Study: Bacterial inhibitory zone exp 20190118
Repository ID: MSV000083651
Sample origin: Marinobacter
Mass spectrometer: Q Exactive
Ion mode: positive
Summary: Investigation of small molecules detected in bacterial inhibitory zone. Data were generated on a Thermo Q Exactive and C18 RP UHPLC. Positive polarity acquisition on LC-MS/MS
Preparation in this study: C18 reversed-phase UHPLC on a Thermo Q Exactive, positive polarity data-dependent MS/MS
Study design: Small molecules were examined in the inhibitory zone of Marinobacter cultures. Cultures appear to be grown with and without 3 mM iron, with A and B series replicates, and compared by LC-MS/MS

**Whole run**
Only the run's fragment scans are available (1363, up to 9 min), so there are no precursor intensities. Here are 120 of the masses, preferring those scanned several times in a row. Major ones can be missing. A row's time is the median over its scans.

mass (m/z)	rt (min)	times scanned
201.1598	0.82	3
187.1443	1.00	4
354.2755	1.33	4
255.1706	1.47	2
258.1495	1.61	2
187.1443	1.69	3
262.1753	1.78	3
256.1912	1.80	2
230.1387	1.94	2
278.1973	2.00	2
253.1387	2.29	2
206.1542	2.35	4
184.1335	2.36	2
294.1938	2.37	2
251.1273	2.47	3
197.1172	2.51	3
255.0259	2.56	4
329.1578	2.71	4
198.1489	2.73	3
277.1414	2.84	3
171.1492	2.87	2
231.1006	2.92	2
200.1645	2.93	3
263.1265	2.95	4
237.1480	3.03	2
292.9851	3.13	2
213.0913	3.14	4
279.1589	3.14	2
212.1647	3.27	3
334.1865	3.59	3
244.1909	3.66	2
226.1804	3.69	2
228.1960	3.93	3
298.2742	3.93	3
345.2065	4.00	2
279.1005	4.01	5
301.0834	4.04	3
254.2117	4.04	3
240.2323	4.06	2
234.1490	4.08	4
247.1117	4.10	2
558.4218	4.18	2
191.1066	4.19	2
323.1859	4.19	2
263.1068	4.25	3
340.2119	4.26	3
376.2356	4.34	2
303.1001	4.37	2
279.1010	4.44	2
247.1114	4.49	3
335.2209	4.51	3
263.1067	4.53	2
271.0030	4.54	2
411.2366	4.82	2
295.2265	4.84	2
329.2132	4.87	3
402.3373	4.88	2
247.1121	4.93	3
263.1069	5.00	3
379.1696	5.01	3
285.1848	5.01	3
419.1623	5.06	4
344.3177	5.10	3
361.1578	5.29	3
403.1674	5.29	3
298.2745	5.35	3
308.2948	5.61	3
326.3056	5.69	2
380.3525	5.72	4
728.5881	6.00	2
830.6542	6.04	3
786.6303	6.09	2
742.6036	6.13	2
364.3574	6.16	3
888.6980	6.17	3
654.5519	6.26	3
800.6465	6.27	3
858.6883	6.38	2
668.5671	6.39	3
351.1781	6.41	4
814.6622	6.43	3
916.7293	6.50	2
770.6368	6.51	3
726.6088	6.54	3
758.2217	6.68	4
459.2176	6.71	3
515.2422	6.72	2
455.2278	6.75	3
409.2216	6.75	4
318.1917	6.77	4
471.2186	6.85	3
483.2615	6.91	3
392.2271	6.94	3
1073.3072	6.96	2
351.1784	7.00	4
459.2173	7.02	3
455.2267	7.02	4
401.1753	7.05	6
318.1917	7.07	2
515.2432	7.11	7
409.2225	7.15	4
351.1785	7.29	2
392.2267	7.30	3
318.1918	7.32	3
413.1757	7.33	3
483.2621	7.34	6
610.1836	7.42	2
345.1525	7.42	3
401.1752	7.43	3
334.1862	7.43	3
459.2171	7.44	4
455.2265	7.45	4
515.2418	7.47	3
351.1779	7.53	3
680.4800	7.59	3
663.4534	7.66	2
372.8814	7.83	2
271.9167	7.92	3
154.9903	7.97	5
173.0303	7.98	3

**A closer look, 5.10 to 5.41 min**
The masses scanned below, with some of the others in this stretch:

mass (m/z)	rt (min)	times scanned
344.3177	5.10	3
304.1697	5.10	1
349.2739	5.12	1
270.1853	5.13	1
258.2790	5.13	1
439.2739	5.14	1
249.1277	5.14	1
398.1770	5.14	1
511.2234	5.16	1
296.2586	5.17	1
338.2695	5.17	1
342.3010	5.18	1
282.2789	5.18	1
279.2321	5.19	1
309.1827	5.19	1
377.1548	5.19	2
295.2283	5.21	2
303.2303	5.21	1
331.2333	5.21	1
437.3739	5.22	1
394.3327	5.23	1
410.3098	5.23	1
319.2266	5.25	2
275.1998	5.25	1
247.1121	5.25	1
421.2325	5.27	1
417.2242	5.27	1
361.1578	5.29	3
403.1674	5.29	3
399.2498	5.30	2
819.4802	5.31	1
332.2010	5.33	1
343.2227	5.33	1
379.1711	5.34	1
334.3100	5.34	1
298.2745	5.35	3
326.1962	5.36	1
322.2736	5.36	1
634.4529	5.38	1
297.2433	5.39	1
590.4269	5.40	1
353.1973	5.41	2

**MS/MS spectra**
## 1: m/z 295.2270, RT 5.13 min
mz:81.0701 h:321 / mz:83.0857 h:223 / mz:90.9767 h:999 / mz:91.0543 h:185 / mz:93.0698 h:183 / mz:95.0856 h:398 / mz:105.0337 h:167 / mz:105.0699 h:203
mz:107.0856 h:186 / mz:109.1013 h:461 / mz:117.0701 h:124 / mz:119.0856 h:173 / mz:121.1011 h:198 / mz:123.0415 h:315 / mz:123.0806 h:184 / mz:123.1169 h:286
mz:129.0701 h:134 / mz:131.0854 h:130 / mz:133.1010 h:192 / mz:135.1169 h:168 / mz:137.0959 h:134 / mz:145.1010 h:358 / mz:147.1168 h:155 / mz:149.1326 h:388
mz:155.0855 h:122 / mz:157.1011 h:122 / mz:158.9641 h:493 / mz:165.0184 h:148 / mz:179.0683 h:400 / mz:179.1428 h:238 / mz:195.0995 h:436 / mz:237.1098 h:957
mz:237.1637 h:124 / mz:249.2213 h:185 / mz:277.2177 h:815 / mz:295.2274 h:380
Ion formula C18H31O3+; adduct and structure open.
Peaks: 295.2274: C18H31O3+ precursor; 277.2177: C18H29O2+ loss of H2O; 249.2213: C17H29O+ loss of CH2O2; 179.1428: C12H19O+; 157.1011: C12H13+; 155.0855: C12H11+; 149.1326: C11H17+; 147.1168: C11H15+; 145.1010: C11H13+; 137.0959: C9H13O+; 135.1169: C10H15+; 133.1010: C10H13+; 131.0854: C10H11+; 129.0701: C10H9+; 123.1169: C9H15+; 123.0806: C8H11O+; 121.1011: C9H13+; 119.0856: C9H11+; 117.0701: C9H9+; 109.1013: C8H13+; 107.0856: C8H11+; 105.0699: C8H9+; 105.0337: C7H5O+; 95.0856: C7H11+; 93.0698: C7H9+; 91.0543: C7H7+; 83.0857: C6H11+; 81.0701: C6H9+

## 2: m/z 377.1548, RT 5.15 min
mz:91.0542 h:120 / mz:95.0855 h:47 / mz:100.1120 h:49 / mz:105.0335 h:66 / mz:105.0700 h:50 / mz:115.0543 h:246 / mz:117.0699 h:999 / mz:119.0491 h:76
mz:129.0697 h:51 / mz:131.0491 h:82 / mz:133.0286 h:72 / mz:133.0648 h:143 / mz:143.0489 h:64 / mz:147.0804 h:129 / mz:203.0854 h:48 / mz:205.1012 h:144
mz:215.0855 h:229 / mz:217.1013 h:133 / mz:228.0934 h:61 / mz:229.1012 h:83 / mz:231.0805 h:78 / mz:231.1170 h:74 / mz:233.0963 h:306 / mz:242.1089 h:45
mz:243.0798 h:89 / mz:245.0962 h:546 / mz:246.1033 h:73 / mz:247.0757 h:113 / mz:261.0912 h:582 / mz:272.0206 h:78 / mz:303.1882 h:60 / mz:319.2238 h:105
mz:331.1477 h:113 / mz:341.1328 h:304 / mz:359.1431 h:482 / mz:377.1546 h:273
Ion formula C27H21O2+; adduct and structure open.
Peaks: 377.1546: C27H21O2+ precursor; 359.1431: C27H19O+ loss of H2O; 341.1328: C27H17+ loss of 2 H2O; 331.1477: C26H19+ loss of CH2O2; 261.0912: C18H13O2+; 247.0757: C17H11O2+; 245.0962: C18H13O+; 243.0798: C18H11O+; 233.0963: C17H13O+; 231.1170: C18H15+; 231.0805: C17H11O+; 229.1012: C18H13+; 217.1013: C17H13+; 215.0855: C17H11+; 205.1012: C16H13+; 203.0854: C16H11+; 147.0804: C10H11O+; 143.0489: C10H7O+; 133.0648: C9H9O+; 133.0286: C8H5O2+; 131.0491: C9H7O+; 129.0697: C10H9+; 119.0491: C8H7O+; 117.0699: C9H9+; 115.0543: C9H7+; 105.0700: C8H9+; 105.0335: C7H5O+; 95.0855: C7H11+; 91.0542: C7H7+

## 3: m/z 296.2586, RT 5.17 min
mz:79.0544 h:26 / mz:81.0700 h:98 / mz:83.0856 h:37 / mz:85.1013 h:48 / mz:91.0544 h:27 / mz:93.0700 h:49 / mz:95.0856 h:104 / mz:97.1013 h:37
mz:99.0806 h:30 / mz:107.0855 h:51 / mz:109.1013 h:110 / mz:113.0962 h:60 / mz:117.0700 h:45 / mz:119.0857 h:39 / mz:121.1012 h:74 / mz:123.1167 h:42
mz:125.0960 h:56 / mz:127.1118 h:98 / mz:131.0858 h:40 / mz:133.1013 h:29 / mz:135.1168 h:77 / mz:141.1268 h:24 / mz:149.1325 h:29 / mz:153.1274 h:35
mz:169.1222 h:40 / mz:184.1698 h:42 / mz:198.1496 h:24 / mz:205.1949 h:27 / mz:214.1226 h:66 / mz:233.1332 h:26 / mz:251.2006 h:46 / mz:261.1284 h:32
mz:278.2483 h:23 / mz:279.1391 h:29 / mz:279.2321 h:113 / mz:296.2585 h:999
Ion formula C18H34NO2+; adduct and structure open.
Peaks: 296.2585: C18H34NO2+ precursor; 279.2321: C18H31O2+ loss of NH3; 278.2483: C18H32NO+ loss of H2O; 251.2006: C16H27O2+ loss of C2H7N; 205.1949: C15H25+ loss of C3H9NO2; 198.1496: C11H20NO2+ loss of C7H14; 184.1698: C11H22NO+; 169.1222: C10H17O2+; 153.1274: C10H17O+; 149.1325: C11H17+; 141.1268: C9H17O+; 135.1168: C10H15+; 133.1013: C10H13+; 131.0858: C10H11+; 127.1118: C8H15O+; 125.0960: C8H13O+; 123.1167: C9H15+; 121.1012: C9H13+; 119.0857: C9H11+; 117.0700: C9H9+; 113.0962: C7H13O+; 109.1013: C8H13+; 107.0855: C8H11+; 99.0806: C6H11O+; 97.1013: C7H13+; 95.0856: C7H11+; 93.0700: C7H9+; 91.0544: C7H7+; 85.1013: C6H13+; 83.0856: C6H11+; 81.0700: C6H9+; 79.0544: C6H7+

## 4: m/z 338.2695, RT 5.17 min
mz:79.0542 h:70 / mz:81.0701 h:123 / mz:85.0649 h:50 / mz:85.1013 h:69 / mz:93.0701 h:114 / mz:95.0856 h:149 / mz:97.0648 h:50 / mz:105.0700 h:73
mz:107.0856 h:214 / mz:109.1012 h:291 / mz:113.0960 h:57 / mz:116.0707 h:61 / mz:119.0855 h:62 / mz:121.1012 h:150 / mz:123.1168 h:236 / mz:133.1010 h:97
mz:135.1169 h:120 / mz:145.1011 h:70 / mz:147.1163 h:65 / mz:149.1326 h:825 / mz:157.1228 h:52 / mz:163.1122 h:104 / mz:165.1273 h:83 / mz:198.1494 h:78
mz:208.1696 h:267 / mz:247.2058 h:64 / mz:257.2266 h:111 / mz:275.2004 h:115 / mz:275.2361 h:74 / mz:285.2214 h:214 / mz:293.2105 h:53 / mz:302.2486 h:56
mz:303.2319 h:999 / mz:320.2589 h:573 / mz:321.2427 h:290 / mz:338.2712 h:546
Ion formula C20H36NO3+; adduct and structure open.
Peaks: 338.2712: C20H36NO3+ precursor; 321.2427: C20H33O3+ loss of NH3; 320.2589: C20H34NO2+ loss of H2O; 303.2319: C20H31O2+ loss of H2O + NH3; 302.2486: C20H32NO+ loss of 2 H2O; 293.2105: C18H29O3+ loss of C2H7N; 285.2214: C20H29O+ loss of 2 H2O + NH3; 275.2361: C19H31O+ loss of CH5NO2; 275.2004: C18H27O2+; 257.2266: C19H29+; 247.2058: C17H27O+ loss of C3H9NO2; 208.1696: C13H22NO+; 198.1494: C11H20NO2+; 165.1273: C11H17O+; 163.1122: C11H15O+; 157.1228: C9H17O2+; 149.1326: C11H17+; 147.1163: C11H15+; 145.1011: C11H13+; 135.1169: C10H15+; 133.1010: C10H13+; 123.1168: C9H15+; 121.1012: C9H13+; 119.0855: C9H11+; 116.0707: C5H10NO2+; 113.0960: C7H13O+; 109.1012: C8H13+; 107.0856: C8H11+; 105.0700: C8H9+; 97.0648: C6H9O+; 95.0856: C7H11+; 93.0701: C7H9+; 85.1013: C6H13+; 85.0649: C5H9O+; 81.0701: C6H9+; 79.0542: C6H7+

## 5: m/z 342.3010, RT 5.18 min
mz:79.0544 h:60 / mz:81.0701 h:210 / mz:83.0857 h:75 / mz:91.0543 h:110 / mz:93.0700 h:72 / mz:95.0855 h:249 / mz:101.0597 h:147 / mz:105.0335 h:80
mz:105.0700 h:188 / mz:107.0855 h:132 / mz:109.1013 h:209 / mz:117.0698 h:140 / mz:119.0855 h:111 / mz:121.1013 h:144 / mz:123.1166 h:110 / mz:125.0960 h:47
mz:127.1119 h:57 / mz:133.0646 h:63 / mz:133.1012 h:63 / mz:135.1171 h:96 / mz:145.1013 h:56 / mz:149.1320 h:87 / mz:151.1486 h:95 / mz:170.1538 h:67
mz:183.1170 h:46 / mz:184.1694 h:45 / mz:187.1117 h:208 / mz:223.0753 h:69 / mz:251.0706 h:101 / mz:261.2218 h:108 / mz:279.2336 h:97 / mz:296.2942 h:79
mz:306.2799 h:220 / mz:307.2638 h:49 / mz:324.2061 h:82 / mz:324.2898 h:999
Ion formula C20H40NO3+; adduct and structure open.
Peaks: 324.2898: C20H38NO2+ loss of H2O; 307.2638: C20H35O2+ loss of H2O + NH3; 306.2799: C20H36NO+ loss of 2 H2O; 296.2942: C19H38NO+ loss of CH2O2; 279.2336: C18H31O2+; 261.2218: C18H29O+; 184.1694: C11H22NO+; 170.1538: C10H20NO+; 151.1486: C11H19+; 149.1320: C11H17+; 145.1013: C11H13+; 135.1171: C10H15+; 133.1012: C10H13+; 133.0646: C9H9O+; 127.1119: C8H15O+; 125.0960: C8H13O+; 123.1166: C9H15+; 121.1013: C9H13+; 119.0855: C9H11+; 117.0698: C9H9+; 109.1013: C8H13+; 107.0855: C8H11+; 105.0700: C8H9+; 105.0335: C7H5O+; 101.0597: C5H9O2+; 95.0855: C7H11+; 93.0700: C7H9+; 91.0543: C7H7+; 83.0857: C6H11+; 81.0701: C6H9+; 79.0544: C6H7+

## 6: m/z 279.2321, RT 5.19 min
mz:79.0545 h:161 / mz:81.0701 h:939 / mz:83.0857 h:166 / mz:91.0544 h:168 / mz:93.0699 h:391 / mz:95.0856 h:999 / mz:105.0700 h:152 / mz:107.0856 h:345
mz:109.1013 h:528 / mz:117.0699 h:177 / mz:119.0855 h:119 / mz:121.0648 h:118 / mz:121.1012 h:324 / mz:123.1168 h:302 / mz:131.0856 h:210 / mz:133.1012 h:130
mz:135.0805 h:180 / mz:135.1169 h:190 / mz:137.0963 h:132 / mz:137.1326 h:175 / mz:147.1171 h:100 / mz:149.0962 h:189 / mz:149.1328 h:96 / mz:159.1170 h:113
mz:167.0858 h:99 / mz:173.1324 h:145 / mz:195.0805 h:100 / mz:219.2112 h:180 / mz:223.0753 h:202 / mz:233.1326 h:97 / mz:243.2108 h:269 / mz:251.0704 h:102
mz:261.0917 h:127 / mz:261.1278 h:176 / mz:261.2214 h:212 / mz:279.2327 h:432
Ion formula C18H31O2+; adduct and structure open.
Peaks: 279.2327: C18H31O2+ precursor; 261.2214: C18H29O+ loss of H2O; 243.2108: C18H27+ loss of 2 H2O; 219.2112: C16H27+ loss of C2H4O2; 149.1328: C11H17+; 149.0962: C10H13O+; 147.1171: C11H15+; 137.1326: C10H17+; 137.0963: C9H13O+; 135.1169: C10H15+; 135.0805: C9H11O+; 133.1012: C10H13+; 131.0856: C10H11+; 123.1168: C9H15+; 121.1012: C9H13+; 121.0648: C8H9O+; 119.0855: C9H11+; 117.0699: C9H9+; 109.1013: C8H13+; 107.0856: C8H11+; 105.0700: C8H9+; 95.0856: C7H11+; 93.0699: C7H9+; 91.0544: C7H7+; 83.0857: C6H11+; 81.0701: C6H9+; 79.0545: C6H7+

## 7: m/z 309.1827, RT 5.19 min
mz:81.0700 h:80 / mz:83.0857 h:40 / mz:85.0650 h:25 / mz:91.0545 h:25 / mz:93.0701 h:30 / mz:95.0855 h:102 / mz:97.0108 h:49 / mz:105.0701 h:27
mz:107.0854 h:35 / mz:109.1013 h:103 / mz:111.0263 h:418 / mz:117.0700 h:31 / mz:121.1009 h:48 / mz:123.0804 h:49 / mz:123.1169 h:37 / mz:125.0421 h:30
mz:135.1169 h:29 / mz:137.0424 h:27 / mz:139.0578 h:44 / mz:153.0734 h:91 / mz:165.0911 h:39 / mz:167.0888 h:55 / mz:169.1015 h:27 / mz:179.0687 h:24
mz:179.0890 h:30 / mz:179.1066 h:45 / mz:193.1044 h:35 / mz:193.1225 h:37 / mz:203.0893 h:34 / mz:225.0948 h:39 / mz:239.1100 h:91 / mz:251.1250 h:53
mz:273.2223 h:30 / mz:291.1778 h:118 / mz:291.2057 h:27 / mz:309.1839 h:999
Ion formula C19H26NaO2+; adduct and structure open. Another ion of the same compound would help confirm this.

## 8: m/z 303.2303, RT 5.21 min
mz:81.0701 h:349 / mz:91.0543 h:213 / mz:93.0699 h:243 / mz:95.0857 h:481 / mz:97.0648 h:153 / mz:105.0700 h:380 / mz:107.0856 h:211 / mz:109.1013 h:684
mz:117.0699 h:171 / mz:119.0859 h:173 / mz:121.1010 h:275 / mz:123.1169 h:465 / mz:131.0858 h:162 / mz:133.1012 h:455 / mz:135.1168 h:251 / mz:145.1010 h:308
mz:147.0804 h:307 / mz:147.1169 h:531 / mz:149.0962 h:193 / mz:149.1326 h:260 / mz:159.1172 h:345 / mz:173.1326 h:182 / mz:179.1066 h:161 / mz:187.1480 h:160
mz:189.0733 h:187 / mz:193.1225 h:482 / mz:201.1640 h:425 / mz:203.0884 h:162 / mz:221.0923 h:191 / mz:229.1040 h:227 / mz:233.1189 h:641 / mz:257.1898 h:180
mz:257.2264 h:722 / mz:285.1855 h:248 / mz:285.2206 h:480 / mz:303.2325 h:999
Ion formula C20H31O2+; adduct and structure open.
Peaks: 303.2325: C20H31O2+ precursor; 285.2206: C20H29O+ loss of H2O; 257.2264: C19H29+ loss of CH2O2; 257.1898: C18H25O+ loss of C2H6O; 201.1640: C15H21+; 193.1225: C12H17O2+; 187.1480: C14H19+; 179.1066: C11H15O2+; 173.1326: C13H17+; 159.1172: C12H15+; 149.1326: C11H17+; 149.0962: C10H13O+; 147.1169: C11H15+; 147.0804: C10H11O+; 145.1010: C11H13+; 135.1168: C10H15+; 133.1012: C10H13+; 131.0858: C10H11+; 123.1169: C9H15+; 121.1010: C9H13+; 119.0859: C9H11+; 117.0699: C9H9+; 109.1013: C8H13+; 107.0856: C8H11+; 105.0700: C8H9+; 97.0648: C6H9O+; 95.0857: C7H11+; 93.0699: C7H9+; 91.0543: C7H7+; 81.0701: C6H9+

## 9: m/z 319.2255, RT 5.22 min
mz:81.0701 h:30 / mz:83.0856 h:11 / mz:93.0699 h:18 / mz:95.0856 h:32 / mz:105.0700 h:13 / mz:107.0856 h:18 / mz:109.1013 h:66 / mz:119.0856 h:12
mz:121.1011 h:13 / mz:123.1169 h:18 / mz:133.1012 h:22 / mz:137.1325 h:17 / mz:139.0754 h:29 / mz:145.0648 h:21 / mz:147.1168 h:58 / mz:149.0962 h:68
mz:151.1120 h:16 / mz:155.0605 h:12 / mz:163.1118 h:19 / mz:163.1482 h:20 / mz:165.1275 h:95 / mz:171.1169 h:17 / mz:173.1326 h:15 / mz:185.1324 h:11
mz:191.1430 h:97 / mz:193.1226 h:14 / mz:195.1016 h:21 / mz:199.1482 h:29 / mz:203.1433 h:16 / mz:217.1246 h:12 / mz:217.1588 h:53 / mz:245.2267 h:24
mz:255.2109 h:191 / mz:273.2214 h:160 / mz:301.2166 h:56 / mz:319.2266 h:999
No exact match. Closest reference: 7-hydroxy-1,4a-dimethyl-9-oxo-7-propan-2-yl-2,3,4,4b,5,6,10,10a-octahydrophenanthrene-1-carboxylic acid, CC(C)C1(O)C=C2C(=O)CC3C(C)(C(=O)O)CCCC3(C)C2CC1 ([M+H-H2O]+ 317.2111), shifted by +2.0157 (+H2). That gives C20H31O3+. Treat the relationship as a lead only.
Peaks: 319.2266: C20H31O3+ precursor; 301.2166: C20H29O2+ loss of H2O; 273.2214: C19H29O+ loss of CH2O2; 255.2109: C19H27+ loss of CH2O2 + H2O; 245.2267: C18H29+ loss of C2H2O3; 217.1588: C15H21O+; 203.1433: C14H19O+; 199.1482: C15H19+; 191.1430: C13H19O+; 173.1326: C13H17+; 165.1275: C11H17O+; 163.1482: C12H19+; 163.1118: C11H15O+; 151.1120: C10H15O+; 149.0962: C10H13O+; 147.1168: C11H15+; 139.0754: C8H11O2+; 137.1325: C10H17+; 133.1012: C10H13+; 123.1169: C9H15+; 121.1011: C9H13+; 119.0856: C9H11+; 109.1013: C8H13+; 107.0856: C8H11+; 95.0856: C7H11+; 93.0699: C7H9+; 83.0856: C6H11+; 81.0701: C6H9+

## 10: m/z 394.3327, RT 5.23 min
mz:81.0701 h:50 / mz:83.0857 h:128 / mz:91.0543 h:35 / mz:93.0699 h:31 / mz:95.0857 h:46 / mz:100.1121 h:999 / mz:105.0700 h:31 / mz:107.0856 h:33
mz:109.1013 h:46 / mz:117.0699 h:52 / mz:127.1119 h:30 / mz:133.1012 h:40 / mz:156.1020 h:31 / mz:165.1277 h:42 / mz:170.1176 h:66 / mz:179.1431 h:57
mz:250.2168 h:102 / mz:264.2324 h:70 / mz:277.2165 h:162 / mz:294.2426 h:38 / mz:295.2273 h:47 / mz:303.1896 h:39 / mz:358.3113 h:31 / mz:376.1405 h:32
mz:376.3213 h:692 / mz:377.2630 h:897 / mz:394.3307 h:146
Ion C24H44NO3+, likely [M+H]+ of C24H43NO3; structure open.
Peaks: 394.3307: C24H44NO3+ precursor; 376.3213: C24H42NO2+ loss of H2O; 295.2273: C18H31O3+ loss of C6H13N; 277.2165: C18H29O2+; 264.2324: C17H30NO+; 250.2168: C16H28NO+; 179.1431: C12H19O+; 170.1176: C9H16NO2+; 165.1277: C11H17O+; 117.0699: C9H9+; 109.1013: C8H13+; 100.1121: C6H14N+; 95.0857: C7H11+; 83.0857: C6H11+; 81.0701: C6H9+

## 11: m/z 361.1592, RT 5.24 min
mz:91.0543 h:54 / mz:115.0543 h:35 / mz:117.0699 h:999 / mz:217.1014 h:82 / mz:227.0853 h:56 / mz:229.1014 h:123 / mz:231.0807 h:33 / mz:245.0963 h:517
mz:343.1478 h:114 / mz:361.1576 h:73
Ion formula probably C27H21O+. A better scan would help confirm this.
Peaks: 361.1576: C27H21O+ precursor; 343.1478: C27H19+ loss of H2O; 245.0963: C18H13O+; 229.1014: C18H13+; 227.0853: C18H11+; 217.1014: C17H13+; 117.0699: C9H9+; 91.0543: C7H7+

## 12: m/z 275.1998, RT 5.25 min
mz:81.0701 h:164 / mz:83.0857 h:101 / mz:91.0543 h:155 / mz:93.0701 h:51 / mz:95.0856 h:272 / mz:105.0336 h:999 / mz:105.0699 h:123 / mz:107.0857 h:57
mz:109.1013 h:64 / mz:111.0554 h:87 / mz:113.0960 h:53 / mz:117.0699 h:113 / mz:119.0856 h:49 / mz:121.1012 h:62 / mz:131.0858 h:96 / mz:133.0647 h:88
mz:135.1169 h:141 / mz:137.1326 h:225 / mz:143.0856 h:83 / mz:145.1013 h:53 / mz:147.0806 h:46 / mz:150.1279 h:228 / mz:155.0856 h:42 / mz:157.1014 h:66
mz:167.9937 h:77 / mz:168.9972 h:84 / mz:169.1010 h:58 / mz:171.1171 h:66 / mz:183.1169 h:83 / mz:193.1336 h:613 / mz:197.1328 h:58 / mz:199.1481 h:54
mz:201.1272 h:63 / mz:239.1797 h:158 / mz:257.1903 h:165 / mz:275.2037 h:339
Ion formula C18H27O2+; adduct and structure open.
Peaks: 275.2037: C18H27O2+ precursor; 257.1903: C18H25O+ loss of H2O; 239.1797: C18H23+ loss of 2 H2O; 201.1272: C14H17O+ loss of C4H10O; 199.1481: C15H19+ loss of C3H8O2; 197.1328: C15H17+; 171.1171: C13H15+; 157.1014: C12H13+; 147.0806: C10H11O+; 145.1013: C11H13+; 143.0856: C11H11+; 137.1326: C10H17+; 135.1169: C10H15+; 133.0647: C9H9O+; 131.0858: C10H11+; 121.1012: C9H13+; 119.0856: C9H11+; 117.0699: C9H9+; 113.0960: C7H13O+; 109.1013: C8H13+; 107.0857: C8H11+; 105.0699: C8H9+; 105.0336: C7H5O+; 95.0856: C7H11+; 93.0701: C7H9+; 91.0543: C7H7+; 83.0857: C6H11+; 81.0701: C6H9+

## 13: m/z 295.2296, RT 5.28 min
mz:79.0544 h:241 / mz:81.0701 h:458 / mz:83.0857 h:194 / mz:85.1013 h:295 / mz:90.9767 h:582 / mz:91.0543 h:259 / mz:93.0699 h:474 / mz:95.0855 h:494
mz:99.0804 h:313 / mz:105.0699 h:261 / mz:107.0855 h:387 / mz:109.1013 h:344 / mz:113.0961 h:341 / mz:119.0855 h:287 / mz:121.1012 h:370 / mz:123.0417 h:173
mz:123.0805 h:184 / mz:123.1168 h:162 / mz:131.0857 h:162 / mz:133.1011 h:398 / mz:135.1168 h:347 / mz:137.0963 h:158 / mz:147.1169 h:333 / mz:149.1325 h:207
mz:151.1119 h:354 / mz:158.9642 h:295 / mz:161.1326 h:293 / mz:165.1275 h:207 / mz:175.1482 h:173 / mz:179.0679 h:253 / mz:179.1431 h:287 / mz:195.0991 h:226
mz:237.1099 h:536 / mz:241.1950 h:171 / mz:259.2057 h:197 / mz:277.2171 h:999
Fragments with one fitting formula: 95.0855 C7H11+, 93.0699 C7H9+, 91.0543 C7H7+, 85.1013 C6H13+, 83.0857 C6H11+, 81.0701 C6H9+, 79.0544 C6H7+. Often a marker: 91.0543 (benzyl or tropylium); isomers are possible.

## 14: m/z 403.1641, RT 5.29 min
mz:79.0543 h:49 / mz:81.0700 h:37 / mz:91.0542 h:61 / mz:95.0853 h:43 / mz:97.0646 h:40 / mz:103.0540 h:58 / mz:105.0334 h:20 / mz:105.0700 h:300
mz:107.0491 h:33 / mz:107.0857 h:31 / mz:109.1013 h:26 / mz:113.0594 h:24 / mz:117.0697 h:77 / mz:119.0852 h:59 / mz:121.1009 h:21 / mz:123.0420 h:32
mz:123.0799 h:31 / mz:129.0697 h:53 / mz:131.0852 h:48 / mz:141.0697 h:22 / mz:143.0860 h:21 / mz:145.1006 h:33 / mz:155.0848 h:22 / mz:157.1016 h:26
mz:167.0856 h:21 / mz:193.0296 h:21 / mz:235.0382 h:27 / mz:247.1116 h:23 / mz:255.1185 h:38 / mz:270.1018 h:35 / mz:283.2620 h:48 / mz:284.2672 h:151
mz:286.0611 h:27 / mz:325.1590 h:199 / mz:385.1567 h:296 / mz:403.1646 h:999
Formula candidates: C21H24FN2O5+, score 0.70; C24H23N2O4+, score 0.30. The first would be C21H23FN2O5 as [M+H]+. Under C21H24FN2O5+: fragments: 385.1567 C21H22FN2O4+, 255.1185 C17H16FO+, 247.1116 C18H15O+, 167.0856 C13H11+, 155.0848 C12H11+, 145.1006 C11H13+, 141.0697 C11H9+, 131.0852 C10H11+, 129.0697 C10H9+, 123.0799 C8H11O+, 121.1009 C9H13+, 119.0852 C9H11+, 117.0697 C9H9+, 113.0594 C6H9O2+, 109.1013 C8H13+, 107.0857 C8H11+, 107.0491 C7H7O+, 105.0700 C8H9+, 105.0334 C7H5O+, 103.0540 C8H7+, 97.0646 C6H9O+, 95.0853 C7H11+, 91.0542 C7H7+, 81.0700 C6H9+, 79.0543 C6H7+.

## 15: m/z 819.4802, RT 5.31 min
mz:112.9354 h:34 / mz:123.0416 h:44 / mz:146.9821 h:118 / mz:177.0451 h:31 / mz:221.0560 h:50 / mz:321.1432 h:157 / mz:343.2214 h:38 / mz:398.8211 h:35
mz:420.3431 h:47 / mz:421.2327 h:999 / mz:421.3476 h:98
Ion formula C36H78NaO14P2+; adduct and structure open.
Peaks: 421.3476: C30H45O+; 421.2327: C18H39NaO7P+; 321.1432: C12H27NaO6P+; 221.0560: C6H15NaO5P+

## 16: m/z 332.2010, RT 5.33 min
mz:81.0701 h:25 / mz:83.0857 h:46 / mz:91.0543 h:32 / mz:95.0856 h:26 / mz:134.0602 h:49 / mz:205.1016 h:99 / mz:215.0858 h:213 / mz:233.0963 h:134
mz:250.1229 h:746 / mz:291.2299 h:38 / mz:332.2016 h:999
Ion formula C23H26NO+; adduct and structure open.
Peaks: 332.2016: C23H26NO+ precursor; 250.1229: C17H16NO+ loss of C6H10; 233.0963: C17H13O+ loss of C6H13N; 215.0858: C17H11+; 205.1016: C16H13+; 134.0602: C8H8NO+; 91.0543: C7H7+; 83.0857: C6H11+

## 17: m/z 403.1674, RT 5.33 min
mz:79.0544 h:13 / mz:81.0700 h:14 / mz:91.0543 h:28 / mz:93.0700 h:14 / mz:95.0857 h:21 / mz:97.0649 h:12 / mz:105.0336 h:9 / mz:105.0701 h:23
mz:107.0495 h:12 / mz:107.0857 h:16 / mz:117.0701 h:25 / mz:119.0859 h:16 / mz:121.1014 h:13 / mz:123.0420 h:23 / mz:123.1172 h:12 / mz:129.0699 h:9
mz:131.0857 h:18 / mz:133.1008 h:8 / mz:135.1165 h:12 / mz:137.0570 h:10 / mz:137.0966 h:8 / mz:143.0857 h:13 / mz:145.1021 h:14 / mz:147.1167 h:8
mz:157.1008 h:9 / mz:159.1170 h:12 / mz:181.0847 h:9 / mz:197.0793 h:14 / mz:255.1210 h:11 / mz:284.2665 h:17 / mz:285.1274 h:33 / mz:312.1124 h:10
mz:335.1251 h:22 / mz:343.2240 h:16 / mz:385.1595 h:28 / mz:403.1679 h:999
Fragments with one fitting formula: 159.1170 C12H15+, 157.1008 C12H13+, 147.1167 C11H15+, 145.1021 C11H13+, 143.0857 C11H11+, 137.0966 C9H13O+, 135.1165 C10H15+, 133.1008 C10H13+, 131.0857 C10H11+, 129.0699 C10H9+, 123.1172 C9H15+, 121.1014 C9H13+, 119.0859 C9H11+, 117.0701 C9H9+, 107.0857 C8H11+, 107.0495 C7H7O+, 105.0701 C8H9+, 97.0649 C6H9O+, 95.0857 C7H11+, 93.0700 C7H9+, 91.0543 C7H7+, 81.0700 C6H9+, 79.0544 C6H7+. Often a marker: 91.0543 (benzyl or tropylium); isomers are possible. Formula candidates: C29H23O2+, score 0.50.

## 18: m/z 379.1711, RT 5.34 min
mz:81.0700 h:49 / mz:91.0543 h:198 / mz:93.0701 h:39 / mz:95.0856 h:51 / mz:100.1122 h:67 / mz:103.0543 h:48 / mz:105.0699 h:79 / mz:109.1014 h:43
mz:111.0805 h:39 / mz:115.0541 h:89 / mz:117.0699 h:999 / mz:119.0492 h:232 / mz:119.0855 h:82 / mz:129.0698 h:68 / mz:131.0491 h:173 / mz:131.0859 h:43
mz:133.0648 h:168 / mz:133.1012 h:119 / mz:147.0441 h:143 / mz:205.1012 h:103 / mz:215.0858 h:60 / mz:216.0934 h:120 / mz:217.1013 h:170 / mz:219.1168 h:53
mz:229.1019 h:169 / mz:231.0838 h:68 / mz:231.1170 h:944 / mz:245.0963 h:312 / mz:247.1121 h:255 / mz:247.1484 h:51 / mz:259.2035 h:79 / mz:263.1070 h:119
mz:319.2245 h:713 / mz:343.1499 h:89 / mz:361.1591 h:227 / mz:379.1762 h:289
Fragments with one fitting formula: 133.1012 C10H13+, 129.0698 C10H9+, 119.0855 C9H11+, 117.0699 C9H9+, 115.0541 C9H7+, 105.0699 C8H9+, 100.1122 C6H14N+, 95.0856 C7H11+, 91.0543 C7H7+. Often a marker: 91.0543 (benzyl or tropylium); isomers are possible.

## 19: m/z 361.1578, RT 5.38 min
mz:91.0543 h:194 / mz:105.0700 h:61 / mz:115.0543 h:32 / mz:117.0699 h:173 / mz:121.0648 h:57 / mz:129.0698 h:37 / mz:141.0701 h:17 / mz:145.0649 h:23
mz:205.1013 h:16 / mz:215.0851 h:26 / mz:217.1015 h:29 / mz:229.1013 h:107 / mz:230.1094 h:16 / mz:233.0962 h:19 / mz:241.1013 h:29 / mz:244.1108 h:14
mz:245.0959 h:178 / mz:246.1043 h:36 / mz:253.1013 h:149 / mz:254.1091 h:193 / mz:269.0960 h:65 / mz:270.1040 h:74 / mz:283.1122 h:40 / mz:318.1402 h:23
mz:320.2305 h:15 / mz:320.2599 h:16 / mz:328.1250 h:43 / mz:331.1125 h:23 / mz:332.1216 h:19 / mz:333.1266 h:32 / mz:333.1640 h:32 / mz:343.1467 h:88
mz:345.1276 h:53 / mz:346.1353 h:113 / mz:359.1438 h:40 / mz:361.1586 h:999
Losses from the precursor: H2O to 343.1467, CO to 333.1640, C2H4 to 333.1266, C6H6 to 283.1122. Formula candidates: C27H21O+, score 0.53; C19H25N2O3S+, score 0.47. Under C27H21O+: assigned ions: 345.1276 C26H17O+, 343.1467 C27H19+, 333.1640 C26H21+, 333.1266 C25H17O+, 331.1125 C25H15O+, 283.1122 C21H15O+, 269.0960 C20H13O+, 253.1013 C20H13+, 245.0959 C18H13O+, 241.1013 C19H13+, 233.0962 C17H13O+, 229.1013 C18H13+, 217.1015 C17H13+, 215.0851 C17H11+, 205.1013 C16H13+, 145.0649 C10H9O+, 141.0701 C11H9+, 129.0698 C10H9+, 121.0648 C8H9O+, 117.0699 C9H9+, 115.0543 C9H7+, 105.0700 C8H9+, 91.0543 C7H7+.

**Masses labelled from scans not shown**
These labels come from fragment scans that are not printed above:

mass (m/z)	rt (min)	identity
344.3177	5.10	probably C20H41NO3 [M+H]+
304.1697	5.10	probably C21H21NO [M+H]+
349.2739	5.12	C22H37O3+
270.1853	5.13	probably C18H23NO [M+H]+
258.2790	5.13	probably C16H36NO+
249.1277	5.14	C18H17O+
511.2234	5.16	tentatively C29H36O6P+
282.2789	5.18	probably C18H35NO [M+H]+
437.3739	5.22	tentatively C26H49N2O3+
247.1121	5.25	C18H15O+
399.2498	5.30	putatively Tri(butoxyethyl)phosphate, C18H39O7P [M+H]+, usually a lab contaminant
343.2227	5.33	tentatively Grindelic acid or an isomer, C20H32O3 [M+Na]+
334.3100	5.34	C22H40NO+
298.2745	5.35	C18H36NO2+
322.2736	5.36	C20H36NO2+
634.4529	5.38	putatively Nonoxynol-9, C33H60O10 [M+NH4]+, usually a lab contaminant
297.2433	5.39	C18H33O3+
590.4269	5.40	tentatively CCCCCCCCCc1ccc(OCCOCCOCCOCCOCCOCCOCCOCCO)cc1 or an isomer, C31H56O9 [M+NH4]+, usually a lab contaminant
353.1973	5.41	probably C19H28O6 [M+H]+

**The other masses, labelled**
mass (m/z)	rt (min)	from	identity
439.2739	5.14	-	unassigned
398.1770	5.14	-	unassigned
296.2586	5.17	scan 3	C18H34NO2+
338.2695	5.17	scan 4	C20H36NO3+
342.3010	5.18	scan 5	C20H40NO3+
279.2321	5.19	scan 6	C18H31O2+
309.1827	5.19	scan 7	probably C19H26NaO2+
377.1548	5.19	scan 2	C27H21O2+
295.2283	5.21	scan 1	C18H31O3+
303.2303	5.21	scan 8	C20H31O2+
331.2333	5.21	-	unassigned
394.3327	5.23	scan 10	probably C24H43NO3 [M+H]+
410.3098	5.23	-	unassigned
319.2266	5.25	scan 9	C20H31O3+
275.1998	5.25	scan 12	C18H27O2+
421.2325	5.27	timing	probably [M+Na]+ of the molecule that gives 399.2498 (putatively Tri(butoxyethyl)phosphate), usually a lab contaminant
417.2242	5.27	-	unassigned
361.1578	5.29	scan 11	tentatively C27H21O+
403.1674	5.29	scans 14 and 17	unassigned
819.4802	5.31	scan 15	C36H78NaO14P2+
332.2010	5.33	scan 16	C23H26NO+
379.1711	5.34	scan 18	unassigned
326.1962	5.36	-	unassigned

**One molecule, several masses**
- At 5.30 min, 2 masses probably come from one molecule, putatively Tri(butoxyethyl)phosphate (C18H39O7P), usually a lab contaminant: 399.2498 [M+H]+ and 421.2325 [M+Na]+.